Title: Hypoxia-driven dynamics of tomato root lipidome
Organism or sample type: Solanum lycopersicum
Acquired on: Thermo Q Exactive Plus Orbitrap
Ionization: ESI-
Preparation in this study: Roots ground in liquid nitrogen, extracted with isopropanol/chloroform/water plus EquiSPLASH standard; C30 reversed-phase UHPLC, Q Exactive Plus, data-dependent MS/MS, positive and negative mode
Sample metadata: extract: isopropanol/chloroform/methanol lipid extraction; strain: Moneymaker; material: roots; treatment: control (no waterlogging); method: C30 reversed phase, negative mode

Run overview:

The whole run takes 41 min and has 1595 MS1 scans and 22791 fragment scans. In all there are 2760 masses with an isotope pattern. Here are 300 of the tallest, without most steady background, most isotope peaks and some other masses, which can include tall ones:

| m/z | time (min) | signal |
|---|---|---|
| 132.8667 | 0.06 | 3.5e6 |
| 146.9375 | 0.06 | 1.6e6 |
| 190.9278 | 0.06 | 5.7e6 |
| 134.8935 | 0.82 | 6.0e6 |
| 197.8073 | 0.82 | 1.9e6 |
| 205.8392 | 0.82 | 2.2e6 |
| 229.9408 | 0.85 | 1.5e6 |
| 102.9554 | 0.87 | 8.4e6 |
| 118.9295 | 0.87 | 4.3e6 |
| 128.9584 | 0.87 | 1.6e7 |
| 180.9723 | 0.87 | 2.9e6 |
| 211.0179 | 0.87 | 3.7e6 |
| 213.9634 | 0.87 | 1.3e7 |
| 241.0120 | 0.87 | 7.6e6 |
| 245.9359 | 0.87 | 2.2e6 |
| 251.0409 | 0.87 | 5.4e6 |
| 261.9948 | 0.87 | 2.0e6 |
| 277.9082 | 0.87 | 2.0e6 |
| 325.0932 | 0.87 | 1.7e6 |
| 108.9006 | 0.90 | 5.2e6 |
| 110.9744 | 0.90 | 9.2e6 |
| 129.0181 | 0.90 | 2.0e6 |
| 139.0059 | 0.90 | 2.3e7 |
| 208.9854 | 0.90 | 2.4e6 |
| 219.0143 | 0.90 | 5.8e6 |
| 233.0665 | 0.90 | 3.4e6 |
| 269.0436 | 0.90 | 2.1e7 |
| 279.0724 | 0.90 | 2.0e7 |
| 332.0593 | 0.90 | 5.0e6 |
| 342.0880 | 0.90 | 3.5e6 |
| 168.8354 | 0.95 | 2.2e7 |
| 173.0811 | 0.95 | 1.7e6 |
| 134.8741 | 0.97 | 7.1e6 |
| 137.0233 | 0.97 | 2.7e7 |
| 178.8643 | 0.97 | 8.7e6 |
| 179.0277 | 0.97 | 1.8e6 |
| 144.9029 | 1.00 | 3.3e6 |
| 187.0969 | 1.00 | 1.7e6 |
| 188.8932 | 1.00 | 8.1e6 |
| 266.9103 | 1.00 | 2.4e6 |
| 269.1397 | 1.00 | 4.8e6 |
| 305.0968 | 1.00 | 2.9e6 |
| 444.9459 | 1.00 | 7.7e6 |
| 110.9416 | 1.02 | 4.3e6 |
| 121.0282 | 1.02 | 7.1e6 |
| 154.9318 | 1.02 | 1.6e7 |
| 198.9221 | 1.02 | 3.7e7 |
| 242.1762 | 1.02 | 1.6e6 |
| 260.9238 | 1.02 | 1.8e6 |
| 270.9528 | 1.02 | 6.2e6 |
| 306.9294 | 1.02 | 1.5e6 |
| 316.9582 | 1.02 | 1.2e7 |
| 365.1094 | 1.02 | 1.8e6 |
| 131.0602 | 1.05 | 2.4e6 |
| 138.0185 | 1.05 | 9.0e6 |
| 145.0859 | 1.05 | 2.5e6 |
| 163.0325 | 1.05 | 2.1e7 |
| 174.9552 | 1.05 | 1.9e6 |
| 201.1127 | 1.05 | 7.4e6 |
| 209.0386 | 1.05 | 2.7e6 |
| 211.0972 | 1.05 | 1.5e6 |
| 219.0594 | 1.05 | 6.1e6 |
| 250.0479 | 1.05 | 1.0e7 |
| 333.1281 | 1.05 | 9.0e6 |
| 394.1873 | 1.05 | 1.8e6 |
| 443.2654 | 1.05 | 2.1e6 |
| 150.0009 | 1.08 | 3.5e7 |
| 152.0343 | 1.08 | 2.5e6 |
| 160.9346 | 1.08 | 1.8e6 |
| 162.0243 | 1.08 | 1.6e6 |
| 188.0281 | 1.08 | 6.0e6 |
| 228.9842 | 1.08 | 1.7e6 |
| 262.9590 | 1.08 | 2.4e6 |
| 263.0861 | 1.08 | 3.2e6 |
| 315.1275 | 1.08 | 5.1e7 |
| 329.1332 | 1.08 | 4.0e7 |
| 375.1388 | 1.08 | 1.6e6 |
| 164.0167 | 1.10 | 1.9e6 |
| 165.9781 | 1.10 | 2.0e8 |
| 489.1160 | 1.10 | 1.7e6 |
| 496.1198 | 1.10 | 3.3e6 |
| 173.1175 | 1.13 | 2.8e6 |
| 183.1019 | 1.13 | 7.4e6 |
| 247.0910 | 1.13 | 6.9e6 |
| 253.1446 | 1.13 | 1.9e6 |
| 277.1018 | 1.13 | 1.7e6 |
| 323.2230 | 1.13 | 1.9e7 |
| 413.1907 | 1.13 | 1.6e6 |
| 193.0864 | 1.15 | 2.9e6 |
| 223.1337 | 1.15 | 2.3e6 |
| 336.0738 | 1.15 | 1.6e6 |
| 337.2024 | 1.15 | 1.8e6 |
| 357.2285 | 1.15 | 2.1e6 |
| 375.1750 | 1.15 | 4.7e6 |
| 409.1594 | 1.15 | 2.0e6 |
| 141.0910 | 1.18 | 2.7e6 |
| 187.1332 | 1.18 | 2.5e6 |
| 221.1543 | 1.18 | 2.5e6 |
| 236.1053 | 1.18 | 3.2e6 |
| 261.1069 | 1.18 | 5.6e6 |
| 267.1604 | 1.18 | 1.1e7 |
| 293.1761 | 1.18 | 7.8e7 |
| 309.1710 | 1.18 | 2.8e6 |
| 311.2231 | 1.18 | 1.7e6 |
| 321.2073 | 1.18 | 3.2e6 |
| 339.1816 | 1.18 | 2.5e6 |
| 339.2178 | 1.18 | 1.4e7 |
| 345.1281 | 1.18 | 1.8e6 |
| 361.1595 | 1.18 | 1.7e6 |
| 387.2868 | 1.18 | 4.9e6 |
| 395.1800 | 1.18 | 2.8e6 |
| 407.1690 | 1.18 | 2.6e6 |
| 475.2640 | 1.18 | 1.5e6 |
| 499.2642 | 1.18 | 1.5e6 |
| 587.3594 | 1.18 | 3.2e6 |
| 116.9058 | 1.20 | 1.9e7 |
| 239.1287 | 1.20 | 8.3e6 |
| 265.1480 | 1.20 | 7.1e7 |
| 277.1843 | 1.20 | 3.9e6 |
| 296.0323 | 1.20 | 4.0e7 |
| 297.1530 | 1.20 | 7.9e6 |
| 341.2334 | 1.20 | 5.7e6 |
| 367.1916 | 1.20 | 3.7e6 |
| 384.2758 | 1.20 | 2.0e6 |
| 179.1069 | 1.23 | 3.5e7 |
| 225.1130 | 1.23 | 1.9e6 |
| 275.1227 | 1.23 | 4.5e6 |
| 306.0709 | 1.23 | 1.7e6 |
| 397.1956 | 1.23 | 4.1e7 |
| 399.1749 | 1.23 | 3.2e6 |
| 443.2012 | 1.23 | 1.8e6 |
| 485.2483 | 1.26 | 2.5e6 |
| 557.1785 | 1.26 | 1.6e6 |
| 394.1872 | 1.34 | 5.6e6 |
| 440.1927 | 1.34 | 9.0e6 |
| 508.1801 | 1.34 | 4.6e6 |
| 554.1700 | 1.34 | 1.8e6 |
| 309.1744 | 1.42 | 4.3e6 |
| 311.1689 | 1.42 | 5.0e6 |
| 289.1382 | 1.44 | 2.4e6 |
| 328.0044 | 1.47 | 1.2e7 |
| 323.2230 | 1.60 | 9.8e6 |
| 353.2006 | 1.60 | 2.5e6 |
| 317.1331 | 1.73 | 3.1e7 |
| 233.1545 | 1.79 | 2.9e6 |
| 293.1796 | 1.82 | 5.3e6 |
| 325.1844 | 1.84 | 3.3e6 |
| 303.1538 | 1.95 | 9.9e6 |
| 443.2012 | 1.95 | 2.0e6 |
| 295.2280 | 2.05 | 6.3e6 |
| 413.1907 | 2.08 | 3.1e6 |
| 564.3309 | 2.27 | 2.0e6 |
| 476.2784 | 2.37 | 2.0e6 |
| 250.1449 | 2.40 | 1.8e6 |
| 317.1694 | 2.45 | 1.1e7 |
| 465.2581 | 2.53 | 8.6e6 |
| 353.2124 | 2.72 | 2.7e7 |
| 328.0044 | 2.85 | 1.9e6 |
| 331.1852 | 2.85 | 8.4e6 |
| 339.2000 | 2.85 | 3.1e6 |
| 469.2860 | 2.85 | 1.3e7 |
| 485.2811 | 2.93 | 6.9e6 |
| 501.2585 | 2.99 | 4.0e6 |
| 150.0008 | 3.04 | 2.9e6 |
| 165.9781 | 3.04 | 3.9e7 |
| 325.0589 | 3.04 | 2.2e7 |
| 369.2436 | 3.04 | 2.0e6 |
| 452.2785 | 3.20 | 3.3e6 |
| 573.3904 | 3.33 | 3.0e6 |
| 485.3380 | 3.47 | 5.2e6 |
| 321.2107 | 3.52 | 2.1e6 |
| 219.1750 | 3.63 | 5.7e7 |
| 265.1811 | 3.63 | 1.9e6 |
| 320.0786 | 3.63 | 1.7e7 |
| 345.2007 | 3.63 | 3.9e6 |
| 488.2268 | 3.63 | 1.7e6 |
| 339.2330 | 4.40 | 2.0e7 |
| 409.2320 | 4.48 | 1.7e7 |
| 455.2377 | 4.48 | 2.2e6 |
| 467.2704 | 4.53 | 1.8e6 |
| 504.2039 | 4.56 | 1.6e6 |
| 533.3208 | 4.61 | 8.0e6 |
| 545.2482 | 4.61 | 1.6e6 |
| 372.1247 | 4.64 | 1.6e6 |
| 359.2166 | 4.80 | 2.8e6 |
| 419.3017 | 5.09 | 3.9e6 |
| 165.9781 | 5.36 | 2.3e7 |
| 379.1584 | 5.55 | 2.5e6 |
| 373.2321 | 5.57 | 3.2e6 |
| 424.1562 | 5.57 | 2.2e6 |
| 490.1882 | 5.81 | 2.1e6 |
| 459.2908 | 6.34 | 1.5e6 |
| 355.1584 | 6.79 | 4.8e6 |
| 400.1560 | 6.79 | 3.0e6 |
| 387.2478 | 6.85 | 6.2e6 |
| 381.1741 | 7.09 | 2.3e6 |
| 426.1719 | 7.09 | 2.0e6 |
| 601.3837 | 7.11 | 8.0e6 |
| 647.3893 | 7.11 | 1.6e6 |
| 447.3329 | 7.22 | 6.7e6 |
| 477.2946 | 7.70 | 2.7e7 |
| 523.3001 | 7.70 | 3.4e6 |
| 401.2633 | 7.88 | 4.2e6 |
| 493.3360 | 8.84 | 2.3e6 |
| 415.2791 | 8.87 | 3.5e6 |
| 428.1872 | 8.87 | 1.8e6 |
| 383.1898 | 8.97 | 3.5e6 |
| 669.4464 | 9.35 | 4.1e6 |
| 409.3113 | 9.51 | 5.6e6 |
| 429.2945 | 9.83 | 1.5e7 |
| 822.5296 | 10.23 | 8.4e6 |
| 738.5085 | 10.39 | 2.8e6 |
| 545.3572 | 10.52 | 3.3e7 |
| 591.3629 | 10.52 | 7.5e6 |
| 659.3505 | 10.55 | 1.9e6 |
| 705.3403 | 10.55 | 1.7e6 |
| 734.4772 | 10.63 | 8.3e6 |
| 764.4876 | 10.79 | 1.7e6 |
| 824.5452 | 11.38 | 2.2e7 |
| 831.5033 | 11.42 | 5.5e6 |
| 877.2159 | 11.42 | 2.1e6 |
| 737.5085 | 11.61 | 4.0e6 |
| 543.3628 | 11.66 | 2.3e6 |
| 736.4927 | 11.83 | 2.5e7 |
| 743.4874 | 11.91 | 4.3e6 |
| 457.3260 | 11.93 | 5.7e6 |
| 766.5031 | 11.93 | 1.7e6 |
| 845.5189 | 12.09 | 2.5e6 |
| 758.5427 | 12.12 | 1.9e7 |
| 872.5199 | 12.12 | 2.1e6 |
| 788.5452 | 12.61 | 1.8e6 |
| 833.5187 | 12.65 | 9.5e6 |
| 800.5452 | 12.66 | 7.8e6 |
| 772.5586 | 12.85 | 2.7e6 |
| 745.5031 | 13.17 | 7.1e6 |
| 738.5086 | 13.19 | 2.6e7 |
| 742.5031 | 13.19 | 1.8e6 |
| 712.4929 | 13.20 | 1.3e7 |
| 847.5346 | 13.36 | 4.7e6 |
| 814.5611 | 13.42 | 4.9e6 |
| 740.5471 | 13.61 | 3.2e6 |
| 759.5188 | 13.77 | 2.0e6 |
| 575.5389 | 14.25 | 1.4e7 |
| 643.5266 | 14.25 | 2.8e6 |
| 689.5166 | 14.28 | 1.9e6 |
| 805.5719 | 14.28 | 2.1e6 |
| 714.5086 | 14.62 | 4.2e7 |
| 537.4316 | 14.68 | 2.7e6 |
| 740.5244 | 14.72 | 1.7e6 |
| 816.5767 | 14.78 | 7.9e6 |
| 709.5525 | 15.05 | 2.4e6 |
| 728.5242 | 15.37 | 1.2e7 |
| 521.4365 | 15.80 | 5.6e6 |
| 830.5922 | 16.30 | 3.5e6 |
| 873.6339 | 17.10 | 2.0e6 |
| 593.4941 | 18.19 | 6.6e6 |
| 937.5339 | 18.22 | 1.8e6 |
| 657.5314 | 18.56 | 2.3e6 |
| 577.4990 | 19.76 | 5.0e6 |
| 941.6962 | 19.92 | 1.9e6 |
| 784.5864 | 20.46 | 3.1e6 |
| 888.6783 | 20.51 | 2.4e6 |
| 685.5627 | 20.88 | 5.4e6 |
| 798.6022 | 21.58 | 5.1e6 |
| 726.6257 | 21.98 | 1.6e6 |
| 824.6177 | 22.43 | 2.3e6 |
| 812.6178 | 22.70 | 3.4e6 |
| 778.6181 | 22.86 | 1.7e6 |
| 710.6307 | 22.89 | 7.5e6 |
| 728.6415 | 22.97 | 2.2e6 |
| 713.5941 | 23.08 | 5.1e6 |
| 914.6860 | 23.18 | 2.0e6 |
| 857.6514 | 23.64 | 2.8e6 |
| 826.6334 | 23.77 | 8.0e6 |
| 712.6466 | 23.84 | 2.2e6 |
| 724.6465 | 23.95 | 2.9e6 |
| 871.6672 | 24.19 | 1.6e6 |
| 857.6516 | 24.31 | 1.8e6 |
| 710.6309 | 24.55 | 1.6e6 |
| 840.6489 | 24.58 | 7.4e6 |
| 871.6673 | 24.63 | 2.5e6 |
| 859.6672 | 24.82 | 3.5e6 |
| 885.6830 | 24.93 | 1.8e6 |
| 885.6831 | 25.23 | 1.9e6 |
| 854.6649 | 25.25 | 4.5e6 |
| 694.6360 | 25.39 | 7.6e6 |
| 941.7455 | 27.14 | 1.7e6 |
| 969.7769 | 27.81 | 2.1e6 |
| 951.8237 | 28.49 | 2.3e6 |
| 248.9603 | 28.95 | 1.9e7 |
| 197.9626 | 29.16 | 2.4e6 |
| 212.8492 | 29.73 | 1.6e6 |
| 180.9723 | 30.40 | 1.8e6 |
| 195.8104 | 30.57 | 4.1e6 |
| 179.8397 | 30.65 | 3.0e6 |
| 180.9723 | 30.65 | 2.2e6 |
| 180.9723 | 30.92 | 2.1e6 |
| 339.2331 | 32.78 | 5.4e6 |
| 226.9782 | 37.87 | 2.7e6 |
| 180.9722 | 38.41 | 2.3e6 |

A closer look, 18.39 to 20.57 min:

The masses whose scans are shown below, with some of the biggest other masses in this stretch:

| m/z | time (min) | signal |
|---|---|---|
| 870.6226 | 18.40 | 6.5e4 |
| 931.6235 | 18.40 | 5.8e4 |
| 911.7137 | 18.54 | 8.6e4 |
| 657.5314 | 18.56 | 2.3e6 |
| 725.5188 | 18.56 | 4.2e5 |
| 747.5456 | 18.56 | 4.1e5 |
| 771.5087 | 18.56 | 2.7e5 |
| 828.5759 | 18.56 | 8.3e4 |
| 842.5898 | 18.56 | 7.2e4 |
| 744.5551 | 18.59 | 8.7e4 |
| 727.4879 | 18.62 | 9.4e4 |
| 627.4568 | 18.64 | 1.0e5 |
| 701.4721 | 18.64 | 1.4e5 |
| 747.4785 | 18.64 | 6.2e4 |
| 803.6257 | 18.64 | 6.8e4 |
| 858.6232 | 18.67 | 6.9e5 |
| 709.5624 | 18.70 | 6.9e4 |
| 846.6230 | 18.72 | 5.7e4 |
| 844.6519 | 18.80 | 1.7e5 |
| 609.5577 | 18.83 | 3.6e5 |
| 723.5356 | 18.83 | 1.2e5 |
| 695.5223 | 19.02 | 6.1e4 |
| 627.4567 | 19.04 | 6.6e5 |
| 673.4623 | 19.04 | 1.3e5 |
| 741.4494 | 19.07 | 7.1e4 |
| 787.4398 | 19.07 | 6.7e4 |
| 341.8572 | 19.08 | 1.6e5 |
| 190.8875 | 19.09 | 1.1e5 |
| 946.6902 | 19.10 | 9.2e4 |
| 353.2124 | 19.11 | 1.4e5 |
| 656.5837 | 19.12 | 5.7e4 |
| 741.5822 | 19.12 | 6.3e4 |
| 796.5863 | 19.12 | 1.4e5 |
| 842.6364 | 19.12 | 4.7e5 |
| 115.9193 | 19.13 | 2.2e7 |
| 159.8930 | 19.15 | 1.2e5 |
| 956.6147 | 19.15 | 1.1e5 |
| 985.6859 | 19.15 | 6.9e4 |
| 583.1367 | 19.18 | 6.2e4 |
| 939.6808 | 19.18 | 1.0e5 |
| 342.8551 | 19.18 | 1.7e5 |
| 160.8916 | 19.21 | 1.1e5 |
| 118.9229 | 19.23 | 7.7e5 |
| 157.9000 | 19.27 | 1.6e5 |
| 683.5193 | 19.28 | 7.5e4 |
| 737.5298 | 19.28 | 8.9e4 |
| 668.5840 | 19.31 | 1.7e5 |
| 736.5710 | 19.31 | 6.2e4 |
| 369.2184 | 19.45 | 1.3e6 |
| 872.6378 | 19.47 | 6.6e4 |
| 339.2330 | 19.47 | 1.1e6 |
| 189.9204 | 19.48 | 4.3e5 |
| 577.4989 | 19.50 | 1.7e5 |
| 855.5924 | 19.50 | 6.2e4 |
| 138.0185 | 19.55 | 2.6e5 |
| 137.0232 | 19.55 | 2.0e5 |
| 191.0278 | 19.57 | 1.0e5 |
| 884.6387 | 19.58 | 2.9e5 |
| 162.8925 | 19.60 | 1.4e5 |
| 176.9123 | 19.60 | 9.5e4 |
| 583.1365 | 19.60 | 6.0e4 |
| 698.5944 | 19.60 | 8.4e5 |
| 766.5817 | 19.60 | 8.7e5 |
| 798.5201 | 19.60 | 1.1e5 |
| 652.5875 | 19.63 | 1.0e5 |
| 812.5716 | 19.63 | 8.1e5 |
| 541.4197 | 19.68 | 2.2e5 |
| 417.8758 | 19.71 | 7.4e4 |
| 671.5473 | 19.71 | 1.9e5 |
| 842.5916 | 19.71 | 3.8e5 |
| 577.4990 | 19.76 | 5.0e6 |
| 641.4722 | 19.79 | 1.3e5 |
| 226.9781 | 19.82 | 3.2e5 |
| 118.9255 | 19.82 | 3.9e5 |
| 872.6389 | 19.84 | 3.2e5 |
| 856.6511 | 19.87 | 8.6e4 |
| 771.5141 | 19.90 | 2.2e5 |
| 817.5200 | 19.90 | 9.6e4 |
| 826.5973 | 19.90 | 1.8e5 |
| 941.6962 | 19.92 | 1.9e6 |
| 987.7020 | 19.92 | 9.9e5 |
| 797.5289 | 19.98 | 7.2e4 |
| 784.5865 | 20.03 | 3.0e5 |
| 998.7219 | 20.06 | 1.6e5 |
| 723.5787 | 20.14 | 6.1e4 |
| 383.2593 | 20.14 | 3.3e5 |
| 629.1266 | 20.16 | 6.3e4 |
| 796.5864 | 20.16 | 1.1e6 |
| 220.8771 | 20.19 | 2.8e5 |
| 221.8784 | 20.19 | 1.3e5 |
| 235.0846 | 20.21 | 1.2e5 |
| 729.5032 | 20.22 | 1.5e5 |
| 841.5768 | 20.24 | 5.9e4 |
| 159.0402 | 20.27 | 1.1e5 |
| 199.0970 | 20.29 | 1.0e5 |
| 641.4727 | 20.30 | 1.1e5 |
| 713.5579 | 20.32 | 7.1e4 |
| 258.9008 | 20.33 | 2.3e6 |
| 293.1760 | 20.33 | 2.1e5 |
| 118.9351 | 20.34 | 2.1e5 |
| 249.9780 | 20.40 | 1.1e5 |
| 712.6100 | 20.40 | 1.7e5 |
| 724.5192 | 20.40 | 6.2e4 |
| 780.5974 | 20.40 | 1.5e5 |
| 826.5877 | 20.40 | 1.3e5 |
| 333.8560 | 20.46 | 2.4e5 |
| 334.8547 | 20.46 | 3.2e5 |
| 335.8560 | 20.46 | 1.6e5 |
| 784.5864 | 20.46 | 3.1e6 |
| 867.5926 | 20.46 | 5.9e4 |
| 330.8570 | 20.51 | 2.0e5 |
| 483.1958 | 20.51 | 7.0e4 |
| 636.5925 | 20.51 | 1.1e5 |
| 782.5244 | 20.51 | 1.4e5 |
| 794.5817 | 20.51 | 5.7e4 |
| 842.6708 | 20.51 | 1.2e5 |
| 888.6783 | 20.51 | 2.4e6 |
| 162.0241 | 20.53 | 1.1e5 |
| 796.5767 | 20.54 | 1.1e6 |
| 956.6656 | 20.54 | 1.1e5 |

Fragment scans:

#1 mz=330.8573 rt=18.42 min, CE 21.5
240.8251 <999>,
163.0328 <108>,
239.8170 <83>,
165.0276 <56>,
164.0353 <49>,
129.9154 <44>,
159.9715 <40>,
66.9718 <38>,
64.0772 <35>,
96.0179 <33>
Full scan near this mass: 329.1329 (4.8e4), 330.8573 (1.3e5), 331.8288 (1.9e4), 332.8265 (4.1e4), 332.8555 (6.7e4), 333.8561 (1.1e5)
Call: Reads as inorganic or metal-containing ion. This scan alone may not settle the call.

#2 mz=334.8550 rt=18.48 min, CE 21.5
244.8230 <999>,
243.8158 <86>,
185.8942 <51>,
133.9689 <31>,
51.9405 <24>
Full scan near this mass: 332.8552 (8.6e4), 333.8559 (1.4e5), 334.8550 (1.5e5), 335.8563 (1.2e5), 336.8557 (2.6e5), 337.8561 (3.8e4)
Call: Reads as inorganic or metal-containing ion.

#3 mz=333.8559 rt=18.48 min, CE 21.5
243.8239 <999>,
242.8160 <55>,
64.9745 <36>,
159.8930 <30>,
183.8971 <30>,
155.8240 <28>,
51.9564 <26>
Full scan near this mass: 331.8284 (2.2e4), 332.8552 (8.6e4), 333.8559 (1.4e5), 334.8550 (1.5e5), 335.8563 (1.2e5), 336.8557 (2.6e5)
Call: Reads as inorganic or metal-containing ion. This scan alone may not settle the call.

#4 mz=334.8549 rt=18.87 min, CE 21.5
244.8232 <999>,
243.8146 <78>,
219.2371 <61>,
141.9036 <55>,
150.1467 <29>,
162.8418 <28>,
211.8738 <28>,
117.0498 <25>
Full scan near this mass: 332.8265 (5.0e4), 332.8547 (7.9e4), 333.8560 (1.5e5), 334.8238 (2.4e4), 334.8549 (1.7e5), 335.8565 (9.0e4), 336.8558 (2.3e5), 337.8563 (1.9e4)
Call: Reads as inorganic or metal-containing ion.

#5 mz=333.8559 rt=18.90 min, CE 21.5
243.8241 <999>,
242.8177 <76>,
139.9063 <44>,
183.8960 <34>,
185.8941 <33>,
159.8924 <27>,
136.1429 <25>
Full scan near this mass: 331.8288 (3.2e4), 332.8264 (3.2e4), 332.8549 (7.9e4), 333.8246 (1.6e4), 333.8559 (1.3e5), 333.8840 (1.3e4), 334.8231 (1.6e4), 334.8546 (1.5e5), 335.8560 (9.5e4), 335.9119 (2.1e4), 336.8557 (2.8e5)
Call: Reads as inorganic or metal-containing ion.

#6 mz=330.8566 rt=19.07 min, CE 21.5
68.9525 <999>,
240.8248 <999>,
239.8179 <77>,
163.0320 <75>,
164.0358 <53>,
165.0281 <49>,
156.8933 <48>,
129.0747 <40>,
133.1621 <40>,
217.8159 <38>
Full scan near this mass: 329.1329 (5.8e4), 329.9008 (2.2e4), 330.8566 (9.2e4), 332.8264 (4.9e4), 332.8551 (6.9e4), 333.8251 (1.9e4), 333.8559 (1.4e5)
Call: Reads as inorganic or metal-containing ion. This scan alone may not settle the call.

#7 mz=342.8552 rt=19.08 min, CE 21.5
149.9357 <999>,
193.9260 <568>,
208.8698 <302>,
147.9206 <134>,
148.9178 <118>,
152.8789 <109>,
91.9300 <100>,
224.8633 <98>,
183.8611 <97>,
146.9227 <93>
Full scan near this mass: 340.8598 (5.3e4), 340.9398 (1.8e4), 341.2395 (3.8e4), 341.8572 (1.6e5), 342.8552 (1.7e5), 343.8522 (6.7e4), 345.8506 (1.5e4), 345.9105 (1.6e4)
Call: Reads as inorganic or metal-containing ion.

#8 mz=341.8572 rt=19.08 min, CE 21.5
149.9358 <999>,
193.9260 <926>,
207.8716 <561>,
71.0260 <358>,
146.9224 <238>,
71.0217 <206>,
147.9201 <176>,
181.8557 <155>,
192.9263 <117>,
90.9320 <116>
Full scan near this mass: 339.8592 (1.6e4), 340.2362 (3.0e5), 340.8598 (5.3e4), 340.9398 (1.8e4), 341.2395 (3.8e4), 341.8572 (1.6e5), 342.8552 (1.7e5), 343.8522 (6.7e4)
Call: Reads as inorganic or metal-containing ion.

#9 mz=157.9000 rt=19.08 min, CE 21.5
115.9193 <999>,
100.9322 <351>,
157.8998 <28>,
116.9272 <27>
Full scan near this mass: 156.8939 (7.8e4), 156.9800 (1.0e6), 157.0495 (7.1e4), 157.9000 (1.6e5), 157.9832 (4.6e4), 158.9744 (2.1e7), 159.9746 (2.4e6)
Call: Reads as inorganic or metal-containing ion.

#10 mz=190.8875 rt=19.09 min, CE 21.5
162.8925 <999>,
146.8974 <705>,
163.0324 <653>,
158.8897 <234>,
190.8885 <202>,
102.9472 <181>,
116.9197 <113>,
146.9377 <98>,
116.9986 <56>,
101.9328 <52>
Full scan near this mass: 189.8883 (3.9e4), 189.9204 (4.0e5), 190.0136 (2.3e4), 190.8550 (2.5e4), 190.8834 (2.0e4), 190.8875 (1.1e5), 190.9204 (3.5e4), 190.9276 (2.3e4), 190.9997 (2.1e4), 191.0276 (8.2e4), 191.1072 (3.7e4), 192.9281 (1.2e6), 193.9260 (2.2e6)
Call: Reads as inorganic or metal-containing ion. The spectrum may be mixed.

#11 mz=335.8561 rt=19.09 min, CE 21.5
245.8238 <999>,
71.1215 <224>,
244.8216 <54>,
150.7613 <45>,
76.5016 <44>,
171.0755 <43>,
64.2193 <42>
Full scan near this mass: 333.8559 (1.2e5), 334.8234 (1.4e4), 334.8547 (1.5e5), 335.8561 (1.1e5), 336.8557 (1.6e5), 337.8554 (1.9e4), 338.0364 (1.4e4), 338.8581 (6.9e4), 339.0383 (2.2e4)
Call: Reads as inorganic or metal-containing ion. This scan alone may not settle the call.

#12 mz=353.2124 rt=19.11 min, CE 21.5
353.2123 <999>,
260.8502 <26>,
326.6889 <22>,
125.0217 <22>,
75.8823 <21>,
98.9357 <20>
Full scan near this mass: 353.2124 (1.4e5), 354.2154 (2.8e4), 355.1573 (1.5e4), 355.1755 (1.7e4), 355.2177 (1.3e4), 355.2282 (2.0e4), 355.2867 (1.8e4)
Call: Tentative composition C23H29O3-.

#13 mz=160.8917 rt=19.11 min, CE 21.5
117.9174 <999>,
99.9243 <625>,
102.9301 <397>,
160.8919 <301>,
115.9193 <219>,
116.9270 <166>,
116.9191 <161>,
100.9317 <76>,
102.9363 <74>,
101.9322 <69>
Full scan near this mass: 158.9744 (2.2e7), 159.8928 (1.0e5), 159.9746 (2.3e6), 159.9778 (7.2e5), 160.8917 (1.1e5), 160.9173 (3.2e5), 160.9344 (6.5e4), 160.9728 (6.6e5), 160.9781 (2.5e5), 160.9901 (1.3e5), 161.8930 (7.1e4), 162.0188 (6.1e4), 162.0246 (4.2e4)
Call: Reads as inorganic or metal-containing ion. The spectrum may be mixed.

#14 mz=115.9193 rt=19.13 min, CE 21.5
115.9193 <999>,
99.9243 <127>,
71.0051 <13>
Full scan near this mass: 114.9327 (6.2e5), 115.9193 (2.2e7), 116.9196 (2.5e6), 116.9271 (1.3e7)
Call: Reads as inorganic or metal-containing ion. This scan alone may not settle the call.

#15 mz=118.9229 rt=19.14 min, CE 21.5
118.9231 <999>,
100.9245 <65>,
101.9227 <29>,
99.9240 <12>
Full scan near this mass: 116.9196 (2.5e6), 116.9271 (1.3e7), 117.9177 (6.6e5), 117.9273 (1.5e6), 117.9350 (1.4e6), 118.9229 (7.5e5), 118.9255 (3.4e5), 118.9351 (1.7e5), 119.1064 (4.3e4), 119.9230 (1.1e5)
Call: Reads as inorganic or metal-containing ion.

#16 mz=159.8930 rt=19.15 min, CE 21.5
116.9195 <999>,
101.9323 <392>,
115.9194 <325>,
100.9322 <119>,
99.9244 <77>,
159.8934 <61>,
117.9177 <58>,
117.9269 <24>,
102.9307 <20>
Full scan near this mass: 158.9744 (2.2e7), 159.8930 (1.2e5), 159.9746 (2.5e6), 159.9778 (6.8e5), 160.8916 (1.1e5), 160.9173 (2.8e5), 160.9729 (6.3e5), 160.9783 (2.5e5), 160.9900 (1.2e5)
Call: Reads as inorganic or metal-containing ion. The spectrum may be mixed.

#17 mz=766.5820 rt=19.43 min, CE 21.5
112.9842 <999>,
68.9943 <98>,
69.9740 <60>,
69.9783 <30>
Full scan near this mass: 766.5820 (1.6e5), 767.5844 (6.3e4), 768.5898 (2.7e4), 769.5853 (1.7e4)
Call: Tentative composition C42H81NNaO9-. Another ion of the same compound would help confirm this.

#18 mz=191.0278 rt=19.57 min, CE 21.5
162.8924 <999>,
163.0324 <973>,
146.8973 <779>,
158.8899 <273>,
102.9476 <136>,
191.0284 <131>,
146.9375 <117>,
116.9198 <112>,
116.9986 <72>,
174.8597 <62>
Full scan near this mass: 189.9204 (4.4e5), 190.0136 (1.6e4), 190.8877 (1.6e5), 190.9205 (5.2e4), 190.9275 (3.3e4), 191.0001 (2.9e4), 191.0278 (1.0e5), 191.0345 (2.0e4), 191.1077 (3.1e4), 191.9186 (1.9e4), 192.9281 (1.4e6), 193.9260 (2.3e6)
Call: Reads as inorganic or metal-containing ion. The spectrum may be mixed.

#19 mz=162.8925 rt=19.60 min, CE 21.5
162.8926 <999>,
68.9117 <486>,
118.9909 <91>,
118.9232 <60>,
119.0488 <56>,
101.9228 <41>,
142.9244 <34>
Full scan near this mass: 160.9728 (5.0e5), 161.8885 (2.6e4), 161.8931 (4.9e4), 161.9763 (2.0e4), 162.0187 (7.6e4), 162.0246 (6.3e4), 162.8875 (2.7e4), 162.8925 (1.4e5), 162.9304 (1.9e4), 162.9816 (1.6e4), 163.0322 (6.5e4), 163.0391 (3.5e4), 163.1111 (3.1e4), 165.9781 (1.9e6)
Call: Reads as inorganic or metal-containing ion. The spectrum may be mixed.

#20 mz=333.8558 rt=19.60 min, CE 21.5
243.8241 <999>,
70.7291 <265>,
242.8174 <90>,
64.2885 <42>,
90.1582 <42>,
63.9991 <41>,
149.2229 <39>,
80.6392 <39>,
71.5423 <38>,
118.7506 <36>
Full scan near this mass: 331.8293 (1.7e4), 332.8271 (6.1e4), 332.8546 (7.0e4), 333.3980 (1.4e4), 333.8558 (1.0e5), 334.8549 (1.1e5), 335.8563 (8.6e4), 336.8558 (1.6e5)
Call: Reads as inorganic or metal-containing ion. This scan alone may not settle the call.

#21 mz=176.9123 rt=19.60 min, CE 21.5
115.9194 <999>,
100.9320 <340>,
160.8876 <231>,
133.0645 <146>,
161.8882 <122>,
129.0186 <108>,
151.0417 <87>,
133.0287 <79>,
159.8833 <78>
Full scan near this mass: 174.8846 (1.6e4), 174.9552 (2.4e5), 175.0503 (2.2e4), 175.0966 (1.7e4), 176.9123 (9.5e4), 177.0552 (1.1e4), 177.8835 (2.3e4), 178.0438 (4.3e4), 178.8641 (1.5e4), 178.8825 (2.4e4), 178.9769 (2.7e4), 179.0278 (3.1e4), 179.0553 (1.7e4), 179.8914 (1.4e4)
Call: Reads as inorganic or metal-containing ion.

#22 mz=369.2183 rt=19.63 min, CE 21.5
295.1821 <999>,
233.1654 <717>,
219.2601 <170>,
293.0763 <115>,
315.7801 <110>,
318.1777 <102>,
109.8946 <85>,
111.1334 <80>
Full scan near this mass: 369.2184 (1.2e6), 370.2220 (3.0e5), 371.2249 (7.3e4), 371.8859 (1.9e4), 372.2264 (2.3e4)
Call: Tentative composition C22H29N2O3-. This scan alone may not settle the call.
Peak assignments:
  233.1654 C14H21N2O-
  295.1821 C19H23N2O- (loss of C3H6O2)

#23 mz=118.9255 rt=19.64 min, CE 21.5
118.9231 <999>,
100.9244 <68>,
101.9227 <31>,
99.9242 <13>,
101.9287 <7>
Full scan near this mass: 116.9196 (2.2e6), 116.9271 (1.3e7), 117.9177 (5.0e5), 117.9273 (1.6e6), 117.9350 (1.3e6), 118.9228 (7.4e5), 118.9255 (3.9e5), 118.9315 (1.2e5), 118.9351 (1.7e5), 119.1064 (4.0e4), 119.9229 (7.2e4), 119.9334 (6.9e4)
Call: Reads as inorganic or metal-containing ion. The spectrum may be mixed.

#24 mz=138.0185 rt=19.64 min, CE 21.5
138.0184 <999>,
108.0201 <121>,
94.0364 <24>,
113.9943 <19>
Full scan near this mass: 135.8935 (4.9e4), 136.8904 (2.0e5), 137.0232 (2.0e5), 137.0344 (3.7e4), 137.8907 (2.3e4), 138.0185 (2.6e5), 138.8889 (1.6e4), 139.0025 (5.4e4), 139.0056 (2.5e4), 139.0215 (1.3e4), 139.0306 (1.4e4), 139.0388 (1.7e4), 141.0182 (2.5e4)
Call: Reads as inorganic or metal-containing ion. This scan alone may not settle the call.

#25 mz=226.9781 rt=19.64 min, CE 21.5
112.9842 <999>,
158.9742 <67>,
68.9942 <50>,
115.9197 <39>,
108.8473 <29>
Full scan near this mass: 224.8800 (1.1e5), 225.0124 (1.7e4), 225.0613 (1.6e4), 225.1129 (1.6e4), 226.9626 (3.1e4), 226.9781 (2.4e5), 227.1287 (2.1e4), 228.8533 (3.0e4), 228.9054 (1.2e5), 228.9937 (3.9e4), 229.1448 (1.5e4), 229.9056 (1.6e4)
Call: Reads as inorganic or metal-containing ion. This scan alone may not settle the call.

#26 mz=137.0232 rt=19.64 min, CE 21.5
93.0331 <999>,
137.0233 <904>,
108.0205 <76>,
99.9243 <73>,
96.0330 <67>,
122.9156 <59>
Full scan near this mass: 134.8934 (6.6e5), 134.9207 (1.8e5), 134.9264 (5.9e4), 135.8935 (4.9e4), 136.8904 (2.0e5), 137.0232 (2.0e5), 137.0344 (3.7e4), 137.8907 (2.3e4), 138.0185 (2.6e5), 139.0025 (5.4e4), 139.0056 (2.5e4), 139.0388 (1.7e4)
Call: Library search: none. No confident formula. Mass differences fit CO2 to 93.0331. The spectrum may be mixed.

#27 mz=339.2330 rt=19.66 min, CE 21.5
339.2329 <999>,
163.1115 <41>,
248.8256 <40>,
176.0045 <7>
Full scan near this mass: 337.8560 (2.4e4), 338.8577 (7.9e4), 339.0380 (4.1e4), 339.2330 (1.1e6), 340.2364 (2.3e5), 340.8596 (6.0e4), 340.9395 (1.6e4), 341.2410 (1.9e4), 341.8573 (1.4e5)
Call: Tentative composition C23H31O2-.

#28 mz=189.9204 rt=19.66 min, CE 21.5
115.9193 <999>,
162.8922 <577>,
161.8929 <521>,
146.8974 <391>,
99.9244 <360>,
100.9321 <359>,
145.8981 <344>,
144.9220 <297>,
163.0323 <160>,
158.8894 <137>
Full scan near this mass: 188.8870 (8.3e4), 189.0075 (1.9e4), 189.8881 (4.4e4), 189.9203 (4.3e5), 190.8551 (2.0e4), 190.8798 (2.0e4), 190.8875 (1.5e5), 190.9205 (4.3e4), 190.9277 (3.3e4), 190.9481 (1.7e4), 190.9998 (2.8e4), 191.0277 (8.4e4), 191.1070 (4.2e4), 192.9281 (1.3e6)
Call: Reads as inorganic or metal-containing ion.

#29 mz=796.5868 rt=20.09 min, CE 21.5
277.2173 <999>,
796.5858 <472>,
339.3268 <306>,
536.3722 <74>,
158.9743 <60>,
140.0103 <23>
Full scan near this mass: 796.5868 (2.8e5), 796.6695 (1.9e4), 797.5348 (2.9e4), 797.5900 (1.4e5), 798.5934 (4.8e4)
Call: Likely formula C45H84NO8P ([M-H]-, ion C45H83NO8P-). Likely class: Glycerophospholipids.
Peak assignments:
  277.2173 C18H29O2-
  339.3268 C22H43O2-
  536.3722 C27H55NO7P-
  796.5858 C45H83NO8P- precursor

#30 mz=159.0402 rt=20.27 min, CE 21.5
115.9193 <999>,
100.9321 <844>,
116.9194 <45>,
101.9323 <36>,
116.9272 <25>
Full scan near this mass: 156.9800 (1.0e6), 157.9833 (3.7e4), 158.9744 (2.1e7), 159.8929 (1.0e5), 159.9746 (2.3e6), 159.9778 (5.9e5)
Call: Reads as inorganic or metal-containing ion. The spectrum may be mixed.

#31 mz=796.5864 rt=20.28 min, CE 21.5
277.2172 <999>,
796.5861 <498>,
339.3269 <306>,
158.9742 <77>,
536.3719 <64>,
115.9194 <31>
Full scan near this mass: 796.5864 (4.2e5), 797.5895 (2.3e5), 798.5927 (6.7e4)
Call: phosphatidylethanolamine; PE 18:3_22:0; C45H84NO8P; [M-H]-. Chain lengths come from the fragments; sn-positions and double-bond positions are open.
Peak assignments:
  277.2172 C18H29O2-
  339.3269 C22H43O2-
  536.3719 C27H55NO7P-
  796.5861 C45H83NO8P- precursor

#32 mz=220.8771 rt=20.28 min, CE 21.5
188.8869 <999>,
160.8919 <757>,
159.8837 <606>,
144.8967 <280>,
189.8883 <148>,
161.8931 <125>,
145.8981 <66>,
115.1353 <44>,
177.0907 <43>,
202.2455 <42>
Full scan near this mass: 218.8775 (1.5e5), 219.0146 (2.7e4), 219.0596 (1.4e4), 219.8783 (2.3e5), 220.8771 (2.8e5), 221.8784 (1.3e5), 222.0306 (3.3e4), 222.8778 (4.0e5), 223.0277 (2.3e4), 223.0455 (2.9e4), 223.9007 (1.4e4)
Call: Reads as inorganic or metal-containing ion.

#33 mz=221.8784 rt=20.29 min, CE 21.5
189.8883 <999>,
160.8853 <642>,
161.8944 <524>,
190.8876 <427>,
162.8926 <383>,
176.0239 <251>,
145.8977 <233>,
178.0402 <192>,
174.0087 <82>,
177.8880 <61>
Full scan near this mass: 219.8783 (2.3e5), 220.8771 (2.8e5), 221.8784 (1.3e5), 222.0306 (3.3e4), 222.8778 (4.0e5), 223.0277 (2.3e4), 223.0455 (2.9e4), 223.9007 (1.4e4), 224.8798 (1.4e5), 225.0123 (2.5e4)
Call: Reads as inorganic or metal-containing ion.

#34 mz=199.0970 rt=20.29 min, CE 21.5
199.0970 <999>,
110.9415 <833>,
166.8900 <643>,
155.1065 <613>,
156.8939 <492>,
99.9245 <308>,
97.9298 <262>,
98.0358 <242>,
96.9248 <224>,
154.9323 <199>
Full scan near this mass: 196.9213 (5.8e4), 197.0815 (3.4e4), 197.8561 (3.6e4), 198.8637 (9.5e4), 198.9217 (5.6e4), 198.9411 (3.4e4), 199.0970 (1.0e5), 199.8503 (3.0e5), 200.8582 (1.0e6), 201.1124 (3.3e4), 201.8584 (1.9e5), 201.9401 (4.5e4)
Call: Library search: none. No confident formula. Mass differences fit CO2 to 155.1065. The spectrum may be mixed.

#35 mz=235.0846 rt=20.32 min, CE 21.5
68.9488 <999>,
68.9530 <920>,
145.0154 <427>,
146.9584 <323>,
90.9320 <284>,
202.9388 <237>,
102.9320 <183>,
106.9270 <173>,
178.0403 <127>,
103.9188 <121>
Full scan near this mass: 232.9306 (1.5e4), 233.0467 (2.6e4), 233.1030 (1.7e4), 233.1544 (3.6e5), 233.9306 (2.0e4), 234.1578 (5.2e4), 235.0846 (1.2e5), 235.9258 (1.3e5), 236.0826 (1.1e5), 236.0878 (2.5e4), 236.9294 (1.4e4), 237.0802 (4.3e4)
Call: Reads as inorganic or metal-containing ion. This scan alone may not settle the call.

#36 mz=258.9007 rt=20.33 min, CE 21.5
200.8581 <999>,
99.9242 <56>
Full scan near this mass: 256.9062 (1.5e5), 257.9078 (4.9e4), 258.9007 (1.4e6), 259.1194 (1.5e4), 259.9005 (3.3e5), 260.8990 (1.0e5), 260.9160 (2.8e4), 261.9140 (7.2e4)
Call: Reads as inorganic or metal-containing ion. This scan alone may not settle the call.

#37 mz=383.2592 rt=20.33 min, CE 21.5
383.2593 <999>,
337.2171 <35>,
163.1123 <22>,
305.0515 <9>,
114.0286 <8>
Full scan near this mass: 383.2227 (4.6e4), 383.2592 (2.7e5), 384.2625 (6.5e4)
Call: Ion formula C25H35O3-; adduct and structure open.
Candidates for C25H36O3 [M-H]-, with the chance of each:
  CCOC(c1cc(C)cc(C(C)(C)C)c1O)c1cc(C)cc(C(C)(C)C)c1O (0.14)
  not listed (0.86)
Peak assignments:
  163.1123 C11H15O-
  337.2171 C23H29O2- (loss of C2H6O)
  383.2593 C25H35O3- precursor

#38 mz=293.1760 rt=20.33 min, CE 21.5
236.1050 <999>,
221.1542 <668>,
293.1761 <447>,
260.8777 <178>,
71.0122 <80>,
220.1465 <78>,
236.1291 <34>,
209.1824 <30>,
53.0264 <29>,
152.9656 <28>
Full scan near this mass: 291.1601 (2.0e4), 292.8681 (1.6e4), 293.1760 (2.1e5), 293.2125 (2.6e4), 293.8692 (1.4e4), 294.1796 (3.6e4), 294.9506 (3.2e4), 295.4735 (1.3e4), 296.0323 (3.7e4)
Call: Likely formula C17H26O4 ([M-H]-, ion C17H25O4-).
Candidates for C17H26O4 [M-H]-, with the chance of each:
  CC(C)(C)C1=CC(O)(CCC(=O)O)C=C(C(C)(C)C)C1=O (0.37)
  CCOC(=O)C1=CC(O)(C(C)(C)C)C(=O)C(C(C)(C)C)=C1 (0.04)
  (3,5-ditert-butyl-4-hydroxyphenyl) 3-hydroxypropanoate, CC(C)(C)c1cc(OC(=O)CCO)cc(C(C)(C)C)c1O (0.04)
  not listed (0.55)
Peak assignments:
  221.1542 C14H21O2- (loss of C3H4O2)
  236.1050 C13H16O4-•
  293.1761 C17H25O4- precursor

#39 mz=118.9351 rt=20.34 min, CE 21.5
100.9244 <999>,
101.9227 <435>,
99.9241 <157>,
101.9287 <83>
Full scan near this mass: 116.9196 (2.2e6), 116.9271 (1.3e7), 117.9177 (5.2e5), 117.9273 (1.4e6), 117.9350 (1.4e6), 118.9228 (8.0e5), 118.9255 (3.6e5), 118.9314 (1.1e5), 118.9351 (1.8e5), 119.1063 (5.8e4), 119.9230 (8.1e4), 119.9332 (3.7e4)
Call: Reads as inorganic or metal-containing ion. This scan alone may not settle the call. The spectrum may be mixed.

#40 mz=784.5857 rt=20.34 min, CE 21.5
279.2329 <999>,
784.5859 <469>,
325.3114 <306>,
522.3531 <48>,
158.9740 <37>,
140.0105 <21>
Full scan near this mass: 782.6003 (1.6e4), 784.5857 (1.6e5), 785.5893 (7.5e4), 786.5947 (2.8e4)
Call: phosphatidylethanolamine; PE 18:2_21:0; C44H84NO8P; [M-H]-.
Peak assignments:
  279.2329 C18H31O2-
  325.3114 C21H41O2-
  784.5859 C44H83NO8P- precursor

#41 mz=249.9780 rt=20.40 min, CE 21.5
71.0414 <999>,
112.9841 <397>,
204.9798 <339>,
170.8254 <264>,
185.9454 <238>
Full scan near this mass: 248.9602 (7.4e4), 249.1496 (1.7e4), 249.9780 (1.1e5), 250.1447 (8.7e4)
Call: Reads as inorganic or metal-containing ion.

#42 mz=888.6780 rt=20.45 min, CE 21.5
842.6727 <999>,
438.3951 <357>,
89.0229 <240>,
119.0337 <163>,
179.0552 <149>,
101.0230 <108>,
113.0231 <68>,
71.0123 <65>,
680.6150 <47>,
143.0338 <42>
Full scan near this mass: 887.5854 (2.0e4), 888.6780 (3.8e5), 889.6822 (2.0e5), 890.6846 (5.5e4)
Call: Ion formula C49H94NO12-; adduct and structure open. Likely class: Sphingolipids.
Peak assignments:
  179.0552 C6H11O6-
  438.3951 C27H52NO3-
  842.6727 C48H92NO10- (loss of CH2O2)

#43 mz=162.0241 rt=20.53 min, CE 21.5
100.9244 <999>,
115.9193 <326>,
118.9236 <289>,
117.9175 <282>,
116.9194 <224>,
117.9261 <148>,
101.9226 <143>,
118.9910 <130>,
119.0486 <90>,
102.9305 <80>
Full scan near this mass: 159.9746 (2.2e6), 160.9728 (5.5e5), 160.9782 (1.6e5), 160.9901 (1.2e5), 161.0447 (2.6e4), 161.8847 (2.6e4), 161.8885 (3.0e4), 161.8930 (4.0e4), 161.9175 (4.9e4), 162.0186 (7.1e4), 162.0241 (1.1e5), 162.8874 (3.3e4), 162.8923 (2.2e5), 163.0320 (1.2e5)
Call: Reads as inorganic or metal-containing ion. The spectrum may be mixed.

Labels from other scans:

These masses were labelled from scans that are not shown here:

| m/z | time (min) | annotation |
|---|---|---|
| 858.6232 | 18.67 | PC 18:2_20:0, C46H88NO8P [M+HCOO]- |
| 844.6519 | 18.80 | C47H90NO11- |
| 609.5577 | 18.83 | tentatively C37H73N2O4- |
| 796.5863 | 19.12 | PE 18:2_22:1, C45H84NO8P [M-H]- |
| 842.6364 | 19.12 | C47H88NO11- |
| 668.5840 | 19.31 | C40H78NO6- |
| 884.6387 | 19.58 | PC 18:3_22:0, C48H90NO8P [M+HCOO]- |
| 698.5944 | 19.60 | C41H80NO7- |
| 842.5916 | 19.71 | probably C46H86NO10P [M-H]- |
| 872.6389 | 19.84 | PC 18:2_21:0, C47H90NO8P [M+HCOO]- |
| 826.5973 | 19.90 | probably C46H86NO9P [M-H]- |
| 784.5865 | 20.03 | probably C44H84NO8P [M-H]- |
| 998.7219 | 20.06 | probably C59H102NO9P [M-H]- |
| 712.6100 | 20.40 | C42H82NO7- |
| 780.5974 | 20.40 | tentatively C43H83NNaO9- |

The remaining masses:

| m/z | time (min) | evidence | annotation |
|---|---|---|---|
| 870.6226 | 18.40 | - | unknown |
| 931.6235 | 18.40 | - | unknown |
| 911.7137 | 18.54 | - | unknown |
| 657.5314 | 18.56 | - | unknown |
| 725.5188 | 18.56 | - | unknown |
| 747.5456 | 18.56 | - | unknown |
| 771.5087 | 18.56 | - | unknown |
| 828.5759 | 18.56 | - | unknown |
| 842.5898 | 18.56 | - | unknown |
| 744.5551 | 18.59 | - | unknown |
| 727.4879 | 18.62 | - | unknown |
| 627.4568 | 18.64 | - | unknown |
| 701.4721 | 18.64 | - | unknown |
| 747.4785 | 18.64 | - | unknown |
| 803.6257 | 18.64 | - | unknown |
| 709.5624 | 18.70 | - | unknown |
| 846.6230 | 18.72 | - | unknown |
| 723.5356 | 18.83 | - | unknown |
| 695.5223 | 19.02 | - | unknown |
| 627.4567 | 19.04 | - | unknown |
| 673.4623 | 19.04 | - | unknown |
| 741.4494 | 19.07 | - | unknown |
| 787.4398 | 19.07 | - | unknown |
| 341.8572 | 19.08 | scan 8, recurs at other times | probably an inorganic or metal-containing ion (perhaps background, or a peak's tail) |
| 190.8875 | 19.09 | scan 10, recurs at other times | probably an inorganic or metal-containing ion (perhaps background, or a peak's tail) |
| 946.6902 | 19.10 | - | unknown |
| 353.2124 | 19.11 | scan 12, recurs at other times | tentatively C23H29O3- (perhaps background, or a peak's tail) |
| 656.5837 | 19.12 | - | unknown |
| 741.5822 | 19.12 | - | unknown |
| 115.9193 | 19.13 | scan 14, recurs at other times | probably an inorganic or metal-containing ion (perhaps background, or a peak's tail) |
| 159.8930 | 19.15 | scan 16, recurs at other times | probably an inorganic or metal-containing ion (perhaps background, or a peak's tail) |
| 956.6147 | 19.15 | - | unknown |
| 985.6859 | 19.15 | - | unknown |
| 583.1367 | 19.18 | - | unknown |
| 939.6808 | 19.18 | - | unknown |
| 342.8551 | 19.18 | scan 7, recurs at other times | probably an inorganic or metal-containing ion (perhaps background, or a peak's tail) |
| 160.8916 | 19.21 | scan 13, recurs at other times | probably an inorganic or metal-containing ion (perhaps background, or a peak's tail) |
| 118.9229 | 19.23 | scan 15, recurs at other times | probably an inorganic or metal-containing ion (perhaps background, or a peak's tail) |
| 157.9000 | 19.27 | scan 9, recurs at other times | probably an inorganic or metal-containing ion (perhaps background, or a peak's tail) |
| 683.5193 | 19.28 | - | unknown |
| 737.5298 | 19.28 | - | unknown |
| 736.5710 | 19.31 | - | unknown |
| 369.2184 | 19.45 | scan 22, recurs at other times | tentatively C22H29N2O3- (perhaps background, or a peak's tail) |
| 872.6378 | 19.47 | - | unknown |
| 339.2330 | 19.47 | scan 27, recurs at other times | tentatively C23H31O2- (perhaps background, or a peak's tail) |
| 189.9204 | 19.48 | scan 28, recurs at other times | probably an inorganic or metal-containing ion (perhaps background, or a peak's tail) |
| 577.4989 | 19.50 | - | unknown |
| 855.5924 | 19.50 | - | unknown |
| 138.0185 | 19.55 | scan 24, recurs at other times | probably an inorganic or metal-containing ion (perhaps background, or a peak's tail) |
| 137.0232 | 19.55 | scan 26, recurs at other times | unknown (perhaps background, or a peak's tail) |
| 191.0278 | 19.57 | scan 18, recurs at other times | probably an inorganic or metal-containing ion (perhaps background, or a peak's tail) |
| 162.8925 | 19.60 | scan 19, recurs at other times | probably an inorganic or metal-containing ion (perhaps background, or a peak's tail) |
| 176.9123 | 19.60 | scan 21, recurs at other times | probably an inorganic or metal-containing ion (perhaps background, or a peak's tail) |
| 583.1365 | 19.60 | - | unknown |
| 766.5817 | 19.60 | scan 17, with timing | probably [M+HCOO+HCOONa]- of the molecule that gives 698.5944 (C40H79NO5) |
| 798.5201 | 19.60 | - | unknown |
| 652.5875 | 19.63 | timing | probably [M-H]- of the molecule that gives 698.5944 (C40H79NO5) |
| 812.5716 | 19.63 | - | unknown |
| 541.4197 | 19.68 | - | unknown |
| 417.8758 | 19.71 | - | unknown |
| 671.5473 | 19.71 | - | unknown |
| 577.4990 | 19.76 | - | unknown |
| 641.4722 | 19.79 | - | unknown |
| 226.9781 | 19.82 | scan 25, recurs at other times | probably an inorganic or metal-containing ion (perhaps background, or a peak's tail) |
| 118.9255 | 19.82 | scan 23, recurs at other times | probably an inorganic or metal-containing ion (perhaps background, or a peak's tail) |
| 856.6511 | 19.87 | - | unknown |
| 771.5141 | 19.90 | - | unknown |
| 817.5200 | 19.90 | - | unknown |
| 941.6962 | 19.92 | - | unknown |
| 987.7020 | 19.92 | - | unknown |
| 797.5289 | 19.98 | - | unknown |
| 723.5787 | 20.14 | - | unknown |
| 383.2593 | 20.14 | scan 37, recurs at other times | C25H35O3- (perhaps background, or a peak's tail) |
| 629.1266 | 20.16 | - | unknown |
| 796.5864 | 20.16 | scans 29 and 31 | PE 18:3_22:0, C45H84NO8P [M-H]- |
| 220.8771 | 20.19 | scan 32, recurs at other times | probably an inorganic or metal-containing ion (perhaps background, or a peak's tail) |
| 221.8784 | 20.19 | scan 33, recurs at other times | probably an inorganic or metal-containing ion (perhaps background, or a peak's tail) |
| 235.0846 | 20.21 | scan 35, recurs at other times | probably an inorganic or metal-containing ion (perhaps background, or a peak's tail) |
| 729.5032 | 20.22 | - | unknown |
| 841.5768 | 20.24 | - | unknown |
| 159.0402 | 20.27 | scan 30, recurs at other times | probably an inorganic or metal-containing ion (perhaps background, or a peak's tail) |
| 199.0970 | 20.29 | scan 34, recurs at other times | unknown (perhaps background, or a peak's tail) |
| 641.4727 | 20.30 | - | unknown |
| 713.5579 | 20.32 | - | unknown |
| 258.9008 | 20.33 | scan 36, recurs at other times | probably an inorganic or metal-containing ion (perhaps background, or a peak's tail) |
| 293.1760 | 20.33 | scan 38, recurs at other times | probably C17H26O4 [M-H]- (perhaps background, or a peak's tail) |
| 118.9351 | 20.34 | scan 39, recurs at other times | probably an inorganic or metal-containing ion (perhaps background, or a peak's tail) |
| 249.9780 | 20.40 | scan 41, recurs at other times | probably an inorganic or metal-containing ion (perhaps background, or a peak's tail) |
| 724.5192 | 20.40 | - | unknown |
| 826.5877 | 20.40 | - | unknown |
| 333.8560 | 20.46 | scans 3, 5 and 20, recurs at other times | probably an inorganic or metal-containing ion (perhaps background, or a peak's tail) |
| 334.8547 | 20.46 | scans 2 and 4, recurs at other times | probably an inorganic or metal-containing ion (perhaps background, or a peak's tail) |
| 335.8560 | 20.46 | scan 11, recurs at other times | probably an inorganic or metal-containing ion (perhaps background, or a peak's tail) |
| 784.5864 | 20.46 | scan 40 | PE 18:2_21:0, C44H84NO8P [M-H]- |
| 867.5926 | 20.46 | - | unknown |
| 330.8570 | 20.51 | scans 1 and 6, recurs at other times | probably an inorganic or metal-containing ion (perhaps background, or a peak's tail) |
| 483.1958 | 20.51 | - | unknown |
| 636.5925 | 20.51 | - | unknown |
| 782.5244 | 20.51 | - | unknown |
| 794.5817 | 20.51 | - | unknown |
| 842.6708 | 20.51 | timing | probably [M-H]- of the molecule that gives 888.6783 (C48H93NO10) |
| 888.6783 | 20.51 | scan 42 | C49H94NO12-, which with 842.6708 and 956.6656 fits [M+HCOO]- of C48H93NO10 |
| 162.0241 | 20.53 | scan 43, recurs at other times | probably an inorganic or metal-containing ion (perhaps background, or a peak's tail) |
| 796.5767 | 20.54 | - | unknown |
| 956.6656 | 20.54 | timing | probably [M+HCOO+HCOONa]- of the molecule that gives 888.6783 (C48H93NO10) |

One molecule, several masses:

- At 19.60 min, 3 masses probably come from one molecule, C40H79NO5: 698.5944 [M+HCOO]-, 652.5875 [M-H]- and 766.5817 [M+HCOO+HCOONa]-.
- At 20.51 min, 3 masses probably come from one molecule, C48H93NO10: 888.6783 [M+HCOO]-, 842.6708 [M-H]- and 956.6656 [M+HCOO+HCOONa]-.